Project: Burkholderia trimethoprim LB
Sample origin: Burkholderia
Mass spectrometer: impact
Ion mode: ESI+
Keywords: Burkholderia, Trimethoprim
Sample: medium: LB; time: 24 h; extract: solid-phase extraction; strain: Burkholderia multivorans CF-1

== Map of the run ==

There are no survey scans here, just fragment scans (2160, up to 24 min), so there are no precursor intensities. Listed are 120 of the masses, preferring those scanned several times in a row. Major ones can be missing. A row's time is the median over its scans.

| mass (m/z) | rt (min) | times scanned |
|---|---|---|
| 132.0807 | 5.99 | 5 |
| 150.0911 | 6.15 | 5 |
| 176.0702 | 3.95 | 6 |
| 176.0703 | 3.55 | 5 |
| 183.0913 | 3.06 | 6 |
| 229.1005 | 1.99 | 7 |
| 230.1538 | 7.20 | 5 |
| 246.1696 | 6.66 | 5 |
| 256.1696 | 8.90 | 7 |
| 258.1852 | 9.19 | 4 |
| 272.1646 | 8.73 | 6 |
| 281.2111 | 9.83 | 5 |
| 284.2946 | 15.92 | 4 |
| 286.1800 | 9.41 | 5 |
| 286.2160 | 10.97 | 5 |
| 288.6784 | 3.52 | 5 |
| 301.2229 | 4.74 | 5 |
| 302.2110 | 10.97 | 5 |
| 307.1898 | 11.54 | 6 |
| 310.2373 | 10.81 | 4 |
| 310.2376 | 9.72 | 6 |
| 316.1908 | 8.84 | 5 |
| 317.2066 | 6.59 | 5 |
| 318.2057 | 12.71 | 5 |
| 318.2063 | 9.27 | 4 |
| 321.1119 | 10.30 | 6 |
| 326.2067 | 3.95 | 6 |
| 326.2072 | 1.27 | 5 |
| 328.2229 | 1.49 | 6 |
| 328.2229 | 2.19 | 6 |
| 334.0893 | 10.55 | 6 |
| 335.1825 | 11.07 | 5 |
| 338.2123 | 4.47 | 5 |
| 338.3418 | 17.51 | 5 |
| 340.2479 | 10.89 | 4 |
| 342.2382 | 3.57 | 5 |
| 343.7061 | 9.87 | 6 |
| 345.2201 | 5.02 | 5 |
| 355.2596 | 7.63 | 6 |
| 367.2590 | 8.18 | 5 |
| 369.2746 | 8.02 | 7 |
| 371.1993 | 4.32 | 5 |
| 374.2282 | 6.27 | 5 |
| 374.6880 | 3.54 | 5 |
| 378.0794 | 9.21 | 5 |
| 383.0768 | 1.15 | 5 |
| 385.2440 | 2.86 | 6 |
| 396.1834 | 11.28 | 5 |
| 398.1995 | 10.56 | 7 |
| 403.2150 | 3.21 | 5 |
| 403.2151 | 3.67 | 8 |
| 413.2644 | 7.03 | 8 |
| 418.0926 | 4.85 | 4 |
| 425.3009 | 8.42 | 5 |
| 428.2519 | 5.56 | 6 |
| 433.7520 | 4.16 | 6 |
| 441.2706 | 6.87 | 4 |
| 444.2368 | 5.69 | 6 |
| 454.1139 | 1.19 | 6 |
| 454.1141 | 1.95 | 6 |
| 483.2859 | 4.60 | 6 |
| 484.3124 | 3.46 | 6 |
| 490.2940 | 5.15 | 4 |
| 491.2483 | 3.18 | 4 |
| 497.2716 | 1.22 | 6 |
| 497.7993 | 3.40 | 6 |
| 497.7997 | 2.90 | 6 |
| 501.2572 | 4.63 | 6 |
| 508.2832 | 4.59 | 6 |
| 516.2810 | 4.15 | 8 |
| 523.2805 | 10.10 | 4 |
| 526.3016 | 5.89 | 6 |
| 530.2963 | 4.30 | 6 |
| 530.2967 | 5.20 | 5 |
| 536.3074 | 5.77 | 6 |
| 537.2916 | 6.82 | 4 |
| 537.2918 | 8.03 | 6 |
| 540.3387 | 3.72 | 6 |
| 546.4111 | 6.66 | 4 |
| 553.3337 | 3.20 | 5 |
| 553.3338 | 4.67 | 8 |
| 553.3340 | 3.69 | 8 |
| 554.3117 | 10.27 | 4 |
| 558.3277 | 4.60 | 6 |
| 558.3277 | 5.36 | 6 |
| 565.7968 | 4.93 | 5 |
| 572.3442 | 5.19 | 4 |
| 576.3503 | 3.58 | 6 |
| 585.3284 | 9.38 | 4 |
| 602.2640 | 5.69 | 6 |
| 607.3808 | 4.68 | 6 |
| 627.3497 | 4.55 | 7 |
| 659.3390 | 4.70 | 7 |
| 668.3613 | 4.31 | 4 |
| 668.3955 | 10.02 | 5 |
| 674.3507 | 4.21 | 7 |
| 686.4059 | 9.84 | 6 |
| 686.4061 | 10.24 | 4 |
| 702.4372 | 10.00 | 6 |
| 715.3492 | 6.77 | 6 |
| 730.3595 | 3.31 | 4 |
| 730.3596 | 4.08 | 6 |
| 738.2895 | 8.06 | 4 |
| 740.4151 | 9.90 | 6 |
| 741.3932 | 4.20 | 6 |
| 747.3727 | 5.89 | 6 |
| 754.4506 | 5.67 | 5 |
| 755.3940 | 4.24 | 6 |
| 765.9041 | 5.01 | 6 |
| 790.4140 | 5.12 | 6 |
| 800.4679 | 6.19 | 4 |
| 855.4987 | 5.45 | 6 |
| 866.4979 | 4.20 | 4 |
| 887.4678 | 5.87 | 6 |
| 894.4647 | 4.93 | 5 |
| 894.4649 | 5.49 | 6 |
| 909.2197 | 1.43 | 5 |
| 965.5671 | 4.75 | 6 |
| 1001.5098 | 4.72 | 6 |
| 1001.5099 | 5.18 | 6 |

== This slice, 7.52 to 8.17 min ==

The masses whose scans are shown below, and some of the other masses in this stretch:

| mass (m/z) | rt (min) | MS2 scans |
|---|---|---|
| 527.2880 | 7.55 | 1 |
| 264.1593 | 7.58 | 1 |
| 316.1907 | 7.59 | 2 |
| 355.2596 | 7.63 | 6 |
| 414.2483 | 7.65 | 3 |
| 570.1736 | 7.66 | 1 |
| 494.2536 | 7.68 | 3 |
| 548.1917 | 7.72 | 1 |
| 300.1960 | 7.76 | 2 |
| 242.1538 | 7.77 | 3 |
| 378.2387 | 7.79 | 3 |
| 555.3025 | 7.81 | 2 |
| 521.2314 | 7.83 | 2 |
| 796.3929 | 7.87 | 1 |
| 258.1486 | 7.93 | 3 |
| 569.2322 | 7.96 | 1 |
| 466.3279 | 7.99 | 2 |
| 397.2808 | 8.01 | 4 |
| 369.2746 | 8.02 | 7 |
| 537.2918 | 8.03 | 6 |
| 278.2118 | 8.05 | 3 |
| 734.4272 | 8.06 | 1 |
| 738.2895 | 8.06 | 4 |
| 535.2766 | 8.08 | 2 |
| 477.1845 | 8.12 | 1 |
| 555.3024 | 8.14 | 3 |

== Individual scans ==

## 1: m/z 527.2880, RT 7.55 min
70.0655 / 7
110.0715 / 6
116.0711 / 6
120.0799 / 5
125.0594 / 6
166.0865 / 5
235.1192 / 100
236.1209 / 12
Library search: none. Formula: undetermined. Small ions: 166.0865 C9H12NO2+, 120.0799 C8H10N+, 116.0711 C5H10NO2+, 70.0655 C4H8N+.

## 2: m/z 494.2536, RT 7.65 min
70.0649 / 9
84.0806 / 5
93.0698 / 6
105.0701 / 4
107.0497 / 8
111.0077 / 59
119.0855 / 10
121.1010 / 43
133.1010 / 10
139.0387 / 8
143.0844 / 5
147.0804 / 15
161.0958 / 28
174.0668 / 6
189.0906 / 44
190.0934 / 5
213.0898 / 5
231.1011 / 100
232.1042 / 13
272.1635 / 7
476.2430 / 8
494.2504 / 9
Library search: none. Formula: undetermined. Small ions: 139.0387 C7H7O3+, 133.1010 C10H13+, 121.1010 C9H13+, 119.0855 C9H11+, 111.0077 C5H3O3+, 107.0497 C7H7O+, 93.0698 C7H9+, 70.0649 C4H8N+.

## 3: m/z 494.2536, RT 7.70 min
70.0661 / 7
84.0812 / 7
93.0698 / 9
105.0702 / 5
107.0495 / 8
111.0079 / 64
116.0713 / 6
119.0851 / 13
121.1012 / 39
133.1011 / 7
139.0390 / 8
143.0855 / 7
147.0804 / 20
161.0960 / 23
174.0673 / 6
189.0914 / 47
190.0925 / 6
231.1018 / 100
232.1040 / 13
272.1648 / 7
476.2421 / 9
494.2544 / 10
Level 4: C29H36NO6+.
Peak assignments:
84.0812 C5H10N+
93.0698 C7H9+
105.0702 C8H9+
107.0495 C7H7O+
111.0079 C5H3O3+
116.0713 C5H10NO2+
119.0851 C9H11+
121.1012 C9H13+
133.1011 C10H13+
139.0390 C7H7O3+
143.0855 C11H11+
147.0804 C10H11O+
161.0960 C11H13O+
189.0914 C12H13O2+
231.1018 C14H15O3+
272.1648 C17H22NO2+
476.2421 C29H34NO5+ (loss of H2O)
494.2544 C29H36NO6+ precursor

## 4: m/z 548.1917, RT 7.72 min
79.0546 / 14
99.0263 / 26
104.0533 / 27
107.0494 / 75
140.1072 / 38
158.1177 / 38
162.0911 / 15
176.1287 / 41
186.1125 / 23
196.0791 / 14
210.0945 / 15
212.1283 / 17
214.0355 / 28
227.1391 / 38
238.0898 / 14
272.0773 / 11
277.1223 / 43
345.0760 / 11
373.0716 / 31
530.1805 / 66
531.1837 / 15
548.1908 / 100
Ion C23H38N3O6S3+, likely [M+H]+ of C23H37N3O6S3; structure open.
Peak assignments:
79.0546 C6H7+
99.0263 C5H7S+
104.0533 C4H10NS+
107.0494 C7H7O+
140.1072 C8H14NO+
158.1177 C8H16NO2+
162.0911 C10H12NO+
176.1287 C8H18NO3+
186.1125 C9H16NO3+
196.0791 C10H14NOS+
210.0945 C11H16NOS+
212.1283 C11H18NO3+
214.0355 C9H12NOS2+
227.1391 C11H19N2O3+
238.0898 C12H16NO2S+
272.0773 C12H18NO2S2+
345.0760 C14H21N2O2S3+
373.0716 C15H21N2O3S3+ (loss of C8H17NO3)
530.1805 C23H36N3O5S3+ (loss of H2O)
548.1908 C23H38N3O6S3+ precursor

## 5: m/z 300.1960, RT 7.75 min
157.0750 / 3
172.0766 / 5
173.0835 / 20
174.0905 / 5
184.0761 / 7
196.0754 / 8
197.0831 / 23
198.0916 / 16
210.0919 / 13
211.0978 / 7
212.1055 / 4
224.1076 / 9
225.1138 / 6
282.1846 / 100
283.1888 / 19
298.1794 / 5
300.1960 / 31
Ion C19H26NO2+, likely [M+H]+ of C19H25NO2; structure open. Class: Quinolines and derivatives.
Peak assignments:
172.0766 C11H10NO+ (loss of C8H16O)
173.0835 C11H11NO+•
174.0905 C11H12NO+ (loss of C8H14O)
184.0761 C12H10NO+ (loss of C7H16O)
197.0831 C13H11NO+•
198.0916 C13H12NO+ (loss of C6H14O)
282.1846 C19H24NO+ (loss of H2O)
300.1960 C19H26NO2+ precursor

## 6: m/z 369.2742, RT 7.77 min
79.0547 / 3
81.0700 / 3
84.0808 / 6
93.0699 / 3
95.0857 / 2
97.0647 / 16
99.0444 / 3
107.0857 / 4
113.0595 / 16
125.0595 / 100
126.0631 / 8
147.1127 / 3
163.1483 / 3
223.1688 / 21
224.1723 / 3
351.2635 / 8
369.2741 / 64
Ion C20H37N2O4+, likely [M+H]+ of C20H36N2O4; structure open.
Peak assignments:
84.0808 C5H10N+
97.0647 C6H9O+
113.0595 C6H9O2+
125.0595 C7H9O2+
223.1688 C14H23O2+ (loss of C6H14N2O2)
351.2635 C20H35N2O3+ (loss of H2O)
369.2741 C20H37N2O4+ precursor

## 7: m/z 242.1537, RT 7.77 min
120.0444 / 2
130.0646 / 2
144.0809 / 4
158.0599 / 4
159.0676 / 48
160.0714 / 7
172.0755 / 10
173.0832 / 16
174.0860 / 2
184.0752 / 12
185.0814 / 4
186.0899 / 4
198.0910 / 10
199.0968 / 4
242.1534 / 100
Ion formula C16H20NO+; adduct and structure open.
Peak assignments:
130.0646 C9H8N+ (loss of C7H12O)
144.0809 C10H10N+ (loss of C6H10O)
158.0599 C10H8NO+ (loss of C6H12)
159.0676 C10H9NO+•
172.0755 C11H10NO+ (loss of C5H10)
173.0832 C11H11NO+•
184.0752 C12H10NO+ (loss of C4H10)
198.0910 C13H12NO+ (loss of C3H8)
242.1534 C16H20NO+ precursor

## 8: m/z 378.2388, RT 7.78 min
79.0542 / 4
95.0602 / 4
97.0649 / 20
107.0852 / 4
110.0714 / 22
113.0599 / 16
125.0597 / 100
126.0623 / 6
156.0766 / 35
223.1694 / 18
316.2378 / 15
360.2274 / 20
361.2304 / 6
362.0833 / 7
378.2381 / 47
Ion C20H32N3O4+, likely [M+H]+ of C20H31N3O4; structure open. Class: Carboxylic acids and derivatives.
Peak assignments:
79.0542 C6H7+
95.0602 C5H7N2+
97.0649 C6H9O+
107.0852 C8H11+
110.0714 C5H8N3+
113.0599 C6H9O2+
125.0597 C7H9O2+
156.0766 C6H10N3O2+
223.1694 C14H23O2+ (loss of C6H9N3O2)
316.2378 C19H30N3O+ (loss of CH2O3)
360.2274 C20H30N3O3+ (loss of H2O)
378.2381 C20H32N3O4+ precursor

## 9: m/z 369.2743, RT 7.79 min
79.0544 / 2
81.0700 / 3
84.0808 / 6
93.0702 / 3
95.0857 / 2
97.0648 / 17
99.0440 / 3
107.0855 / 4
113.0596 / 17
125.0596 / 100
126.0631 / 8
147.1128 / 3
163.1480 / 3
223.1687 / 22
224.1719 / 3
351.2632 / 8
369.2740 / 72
Ion C20H37N2O4+, likely [M+H]+ of C20H36N2O4; structure open.
Peak assignments:
84.0808 C5H10N+
97.0648 C6H9O+
107.0855 C8H11+
113.0596 C6H9O2+
125.0596 C7H9O2+
223.1687 C14H23O2+ (loss of C6H14N2O2)
351.2632 C20H35N2O3+ (loss of H2O)
369.2740 C20H37N2O4+ precursor

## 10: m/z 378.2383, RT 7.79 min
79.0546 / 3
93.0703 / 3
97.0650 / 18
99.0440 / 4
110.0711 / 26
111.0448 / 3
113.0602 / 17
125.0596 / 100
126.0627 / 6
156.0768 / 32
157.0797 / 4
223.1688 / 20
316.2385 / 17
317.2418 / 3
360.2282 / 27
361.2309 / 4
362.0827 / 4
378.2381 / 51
Ion C20H32N3O4+, likely [M+H]+ of C20H31N3O4; structure open. Class: Carboxylic acids and derivatives.
Peak assignments:
97.0650 C6H9O+
110.0711 C5H8N3+
113.0602 C6H9O2+
125.0596 C7H9O2+
156.0768 C6H10N3O2+
223.1688 C14H23O2+ (loss of C6H9N3O2)
316.2385 C19H30N3O+ (loss of CH2O3)
360.2282 C20H30N3O3+ (loss of H2O)
378.2381 C20H32N3O4+ precursor

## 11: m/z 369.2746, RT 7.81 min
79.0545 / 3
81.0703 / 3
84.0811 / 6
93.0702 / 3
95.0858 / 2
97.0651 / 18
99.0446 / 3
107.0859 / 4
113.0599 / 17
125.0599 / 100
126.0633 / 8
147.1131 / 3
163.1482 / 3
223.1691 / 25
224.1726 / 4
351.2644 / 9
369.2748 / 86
Ion C20H37N2O4+, likely [M+H]+ of C20H36N2O4; structure open.
Peak assignments:
84.0811 C5H10N+
97.0651 C6H9O+
113.0599 C6H9O2+
125.0599 C7H9O2+
223.1691 C14H23O2+ (loss of C6H14N2O2)
351.2644 C20H35N2O3+ (loss of H2O)
369.2748 C20H37N2O4+ precursor

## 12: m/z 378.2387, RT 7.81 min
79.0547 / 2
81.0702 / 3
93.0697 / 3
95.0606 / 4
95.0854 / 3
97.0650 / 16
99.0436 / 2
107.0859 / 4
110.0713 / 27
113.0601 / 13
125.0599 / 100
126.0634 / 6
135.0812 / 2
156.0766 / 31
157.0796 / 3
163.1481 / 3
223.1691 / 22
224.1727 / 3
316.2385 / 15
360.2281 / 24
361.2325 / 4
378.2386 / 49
Ion C20H32N3O4+, likely [M+H]+ of C20H31N3O4; structure open.
Peak assignments:
95.0606 C5H7N2+
97.0650 C6H9O+
110.0713 C5H8N3+
113.0601 C6H9O2+
125.0599 C7H9O2+
156.0766 C6H10N3O2+
223.1691 C14H23O2+ (loss of C6H9N3O2)
316.2385 C19H30N3O+ (loss of CH2O3)
360.2281 C20H30N3O3+ (loss of H2O)
378.2386 C20H32N3O4+ precursor

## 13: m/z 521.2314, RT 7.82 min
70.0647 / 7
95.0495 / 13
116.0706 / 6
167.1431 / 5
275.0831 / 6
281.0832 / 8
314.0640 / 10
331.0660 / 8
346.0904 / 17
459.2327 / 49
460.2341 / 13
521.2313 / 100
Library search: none. Formula: undetermined. Small ions: 167.1431 C11H19O+, 116.0706 C5H10NO2+, 95.0495 C6H7O+, 70.0647 C4H8N+.

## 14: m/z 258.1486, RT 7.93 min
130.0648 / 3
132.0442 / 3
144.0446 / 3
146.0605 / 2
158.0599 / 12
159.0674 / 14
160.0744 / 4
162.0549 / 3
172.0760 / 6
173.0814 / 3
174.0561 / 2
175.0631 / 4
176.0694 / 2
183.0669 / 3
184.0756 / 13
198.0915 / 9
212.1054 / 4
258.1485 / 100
C16H20NO2+ fits the precursor's mass; [M+H]+ of C16H19NO2. Structure not assigned.
Peak assignments:
130.0648 C9H8N+ (loss of C7H12O2)
132.0442 C8H6NO+ (loss of C8H14O)
144.0446 C9H6NO+ (loss of C7H14O)
146.0605 C9H8NO+ (loss of C7H12O)
158.0599 C10H8NO+ (loss of C6H12O)
159.0674 C10H9NO+•
162.0549 C9H8NO2+ (loss of C7H12)
172.0760 C11H10NO+ (loss of C5H10O)
175.0631 C10H9NO2+•
183.0669 C12H9NO+•
184.0756 C12H10NO+ (loss of C4H10O)
198.0915 C13H12NO+ (loss of C3H8O)
258.1485 C16H20NO2+ precursor

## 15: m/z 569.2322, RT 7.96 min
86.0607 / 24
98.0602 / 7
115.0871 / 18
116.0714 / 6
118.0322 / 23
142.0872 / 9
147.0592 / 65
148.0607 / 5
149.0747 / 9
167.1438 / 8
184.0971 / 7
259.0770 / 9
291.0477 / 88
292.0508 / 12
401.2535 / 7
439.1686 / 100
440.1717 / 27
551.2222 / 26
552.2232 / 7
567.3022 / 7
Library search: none. Formula candidates: C30H37N2O7S+, score 0.14. Neutral losses: H2O to 551.2222. Small ions: 115.0871 C5H11N2O+, 98.0602 C5H8NO+, 86.0607 C4H8NO+.

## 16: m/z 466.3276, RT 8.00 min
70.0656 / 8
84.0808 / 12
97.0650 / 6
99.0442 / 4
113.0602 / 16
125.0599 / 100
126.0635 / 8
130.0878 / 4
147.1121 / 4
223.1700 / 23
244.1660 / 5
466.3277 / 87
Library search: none. Formula candidates: C25H44N3O5+, score 0.71; C23H49NO6P+, score 0.27. Top candidate: [M+H]+ of C25H43N3O5. Assuming C25H44N3O5+: fragments: 244.1660 C11H22N3O3+, 223.1700 C14H23O2+, 125.0599 C7H9O2+, 113.0602 C6H9O2+, 99.0442 C5H7O2+, 97.0650 C6H9O+, 84.0808 C5H10N+, 70.0656 C4H8N+.

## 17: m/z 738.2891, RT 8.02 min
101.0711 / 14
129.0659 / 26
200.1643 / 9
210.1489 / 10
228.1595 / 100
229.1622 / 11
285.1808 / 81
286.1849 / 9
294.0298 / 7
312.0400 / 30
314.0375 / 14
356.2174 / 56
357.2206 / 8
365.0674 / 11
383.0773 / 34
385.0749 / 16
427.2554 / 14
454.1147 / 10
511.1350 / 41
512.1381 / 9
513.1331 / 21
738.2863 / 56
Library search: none. Formula: undetermined. Small ions: 129.0659 C5H9N2O2+, 101.0711 C4H9N2O+.

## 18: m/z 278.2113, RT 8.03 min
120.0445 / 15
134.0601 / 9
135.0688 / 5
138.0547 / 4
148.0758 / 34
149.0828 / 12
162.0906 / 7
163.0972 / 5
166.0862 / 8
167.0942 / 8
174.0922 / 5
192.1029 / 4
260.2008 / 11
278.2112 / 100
Ion formula C17H28NO2+; adduct and structure open.
Peak assignments:
120.0445 C7H6NO+ (loss of C10H22O)
134.0601 C8H8NO+ (loss of C9H20O)
135.0688 C8H9NO+•
138.0547 C7H8NO2+ (loss of C10H20)
148.0758 C9H10NO+ (loss of C8H18O)
149.0828 C9H11NO+•
162.0906 C10H12NO+ (loss of C7H16O)
166.0862 C9H12NO2+ (loss of C8H16)
167.0942 C9H13NO2+•
260.2008 C17H26NO+ (loss of H2O)
278.2112 C17H28NO2+ precursor

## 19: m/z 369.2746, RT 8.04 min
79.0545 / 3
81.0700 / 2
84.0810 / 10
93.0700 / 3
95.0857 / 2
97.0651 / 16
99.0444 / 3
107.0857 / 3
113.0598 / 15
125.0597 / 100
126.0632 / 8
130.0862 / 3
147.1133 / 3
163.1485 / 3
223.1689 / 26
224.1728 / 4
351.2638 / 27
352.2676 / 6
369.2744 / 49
Ion C20H37N2O4+, likely [M+H]+ of C20H36N2O4; structure open.
Peak assignments:
84.0810 C5H10N+
97.0651 C6H9O+
113.0598 C6H9O2+
125.0597 C7H9O2+
223.1689 C14H23O2+ (loss of C6H14N2O2)
351.2638 C20H35N2O3+ (loss of H2O)
369.2744 C20H37N2O4+ precursor

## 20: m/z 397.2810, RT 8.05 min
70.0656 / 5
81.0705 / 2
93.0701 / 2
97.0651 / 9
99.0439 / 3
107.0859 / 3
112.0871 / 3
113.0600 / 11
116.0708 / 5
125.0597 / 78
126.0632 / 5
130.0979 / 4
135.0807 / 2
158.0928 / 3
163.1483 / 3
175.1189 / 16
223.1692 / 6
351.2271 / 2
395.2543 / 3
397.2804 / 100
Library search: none. Formula candidates: C20H37N4O4+, score 0.28. Small ions: 125.0597 C7H9O2+, 116.0708 C5H10NO2+, 113.0600 C6H9O2+, 97.0651 C6H9O+, 70.0656 C4H8N+.

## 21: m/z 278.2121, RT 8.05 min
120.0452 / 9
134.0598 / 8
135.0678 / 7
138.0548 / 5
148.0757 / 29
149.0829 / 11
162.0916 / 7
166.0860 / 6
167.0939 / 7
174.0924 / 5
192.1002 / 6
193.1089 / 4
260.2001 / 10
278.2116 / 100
Ion formula C17H28NO2+; adduct and structure open.
Peak assignments:
120.0452 C7H6NO+ (loss of C10H22O)
134.0598 C8H8NO+ (loss of C9H20O)
135.0678 C8H9NO+•
138.0548 C7H8NO2+ (loss of C10H20)
148.0757 C9H10NO+ (loss of C8H18O)
149.0829 C9H11NO+•
162.0916 C10H12NO+ (loss of C7H16O)
166.0860 C9H12NO2+ (loss of C8H16)
167.0939 C9H13NO2+•
193.1089 C11H15NO2+•
260.2001 C17H26NO+ (loss of H2O)
278.2116 C17H28NO2+ precursor

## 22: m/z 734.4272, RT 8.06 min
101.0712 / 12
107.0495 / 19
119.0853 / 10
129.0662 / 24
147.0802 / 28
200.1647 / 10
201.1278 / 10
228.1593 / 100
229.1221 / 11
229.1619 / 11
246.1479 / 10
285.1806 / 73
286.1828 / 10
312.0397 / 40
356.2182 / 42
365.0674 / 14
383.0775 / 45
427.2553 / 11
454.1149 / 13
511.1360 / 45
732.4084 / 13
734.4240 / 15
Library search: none. Formula candidates: C44H56N5O5+, score 0.09. Small ions: 129.0662 C5H9N2O2+, 119.0853 C9H11+, 107.0495 C7H7O+, 101.0712 C4H9N2O+.

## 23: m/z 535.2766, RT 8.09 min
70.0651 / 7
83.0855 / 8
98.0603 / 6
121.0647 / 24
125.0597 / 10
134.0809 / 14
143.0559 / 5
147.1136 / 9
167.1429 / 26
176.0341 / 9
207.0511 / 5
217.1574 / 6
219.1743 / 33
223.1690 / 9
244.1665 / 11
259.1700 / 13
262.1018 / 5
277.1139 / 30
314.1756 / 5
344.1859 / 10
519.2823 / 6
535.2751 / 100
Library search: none. Formula candidates: C26H39N4O8+, score 0.22. Small ions: 167.1429 C11H19O+, 134.0809 C5H12NO3+, 125.0597 C7H9O2+, 121.0647 C8H9O+, 98.0603 C5H8NO+, 83.0855 C6H11+, 70.0651 C4H8N+.

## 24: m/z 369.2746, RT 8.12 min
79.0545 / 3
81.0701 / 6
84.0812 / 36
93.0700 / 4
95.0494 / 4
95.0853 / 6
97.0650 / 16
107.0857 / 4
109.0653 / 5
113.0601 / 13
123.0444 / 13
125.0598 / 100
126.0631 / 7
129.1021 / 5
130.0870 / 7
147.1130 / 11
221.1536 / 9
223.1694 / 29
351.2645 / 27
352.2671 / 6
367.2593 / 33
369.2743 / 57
Ion formula C20H37N2O4+; adduct and structure open.
Peak assignments:
81.0701 C6H9+
84.0812 C5H10N+
95.0494 C6H7O+
95.0853 C7H11+
97.0650 C6H9O+
109.0653 C7H9O+
113.0601 C6H9O2+
123.0444 C7H7O2+
125.0598 C7H9O2+
129.1021 C6H13N2O+
130.0870 C6H12NO2+
147.1130 C6H15N2O2+
221.1536 C14H21O2+ (loss of C6H16N2O2)
223.1694 C14H23O2+ (loss of C6H14N2O2)
351.2645 C20H35N2O3+ (loss of H2O)
369.2743 C20H37N2O4+ precursor

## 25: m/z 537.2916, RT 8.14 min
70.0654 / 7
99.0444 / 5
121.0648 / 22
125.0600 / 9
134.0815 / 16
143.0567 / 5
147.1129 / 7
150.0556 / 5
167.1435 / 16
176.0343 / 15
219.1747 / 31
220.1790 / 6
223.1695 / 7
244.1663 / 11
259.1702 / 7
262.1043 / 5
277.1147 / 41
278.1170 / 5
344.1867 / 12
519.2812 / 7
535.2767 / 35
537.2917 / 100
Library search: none. Formula candidates: C26H41N4O8+, score 0.29. Neutral losses: H2O to 519.2812. Small ions: 167.1435 C11H19O+, 147.1129 C6H15N2O2+, 134.0815 C5H12NO3+, 125.0600 C7H9O2+, 121.0648 C8H9O+, 99.0444 C5H7O2+, 70.0654 C4H8N+.

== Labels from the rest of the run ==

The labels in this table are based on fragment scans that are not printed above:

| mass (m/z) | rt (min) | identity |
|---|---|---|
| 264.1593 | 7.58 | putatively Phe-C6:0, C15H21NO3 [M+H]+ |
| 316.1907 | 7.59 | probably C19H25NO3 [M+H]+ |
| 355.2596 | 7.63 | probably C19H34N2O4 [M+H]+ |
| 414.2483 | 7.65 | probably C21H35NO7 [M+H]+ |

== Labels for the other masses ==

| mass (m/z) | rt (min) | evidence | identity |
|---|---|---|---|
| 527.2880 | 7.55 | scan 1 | unlabelled |
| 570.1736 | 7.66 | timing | probably [M+Na]+ of the molecule that gives 548.1917 (C23H37N3O6S3) |
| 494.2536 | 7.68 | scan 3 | C29H36NO6+ |
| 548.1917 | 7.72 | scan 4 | probably C23H37N3O6S3 [M+H]+ |
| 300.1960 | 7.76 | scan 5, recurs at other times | probably C19H25NO2 [M+H]+ (perhaps background, or a peak's tail) |
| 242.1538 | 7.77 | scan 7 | C16H20NO+ |
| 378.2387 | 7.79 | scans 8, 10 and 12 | probably C20H31N3O4 [M+H]+ |
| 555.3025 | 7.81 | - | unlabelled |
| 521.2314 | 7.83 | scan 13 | unlabelled |
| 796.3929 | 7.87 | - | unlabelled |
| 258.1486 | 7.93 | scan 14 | probably C16H19NO2 [M+H]+ |
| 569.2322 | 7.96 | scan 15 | unlabelled |
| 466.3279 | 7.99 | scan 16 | unlabelled |
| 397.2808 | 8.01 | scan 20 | unlabelled |
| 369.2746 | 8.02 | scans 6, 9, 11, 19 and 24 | probably C20H36N2O4 [M+H]+ |
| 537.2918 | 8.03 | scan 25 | unlabelled |
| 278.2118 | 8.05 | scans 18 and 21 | C17H28NO2+ |
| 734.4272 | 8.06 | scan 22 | unlabelled |
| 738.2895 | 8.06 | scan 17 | unlabelled |
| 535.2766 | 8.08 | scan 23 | unlabelled |
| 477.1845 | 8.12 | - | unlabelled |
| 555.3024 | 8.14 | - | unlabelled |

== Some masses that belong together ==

- At 7.72 min, 2 masses probably come from one molecule, C23H37N3O6S3: 548.1917 [M+H]+ and 570.1736 [M+Na]+.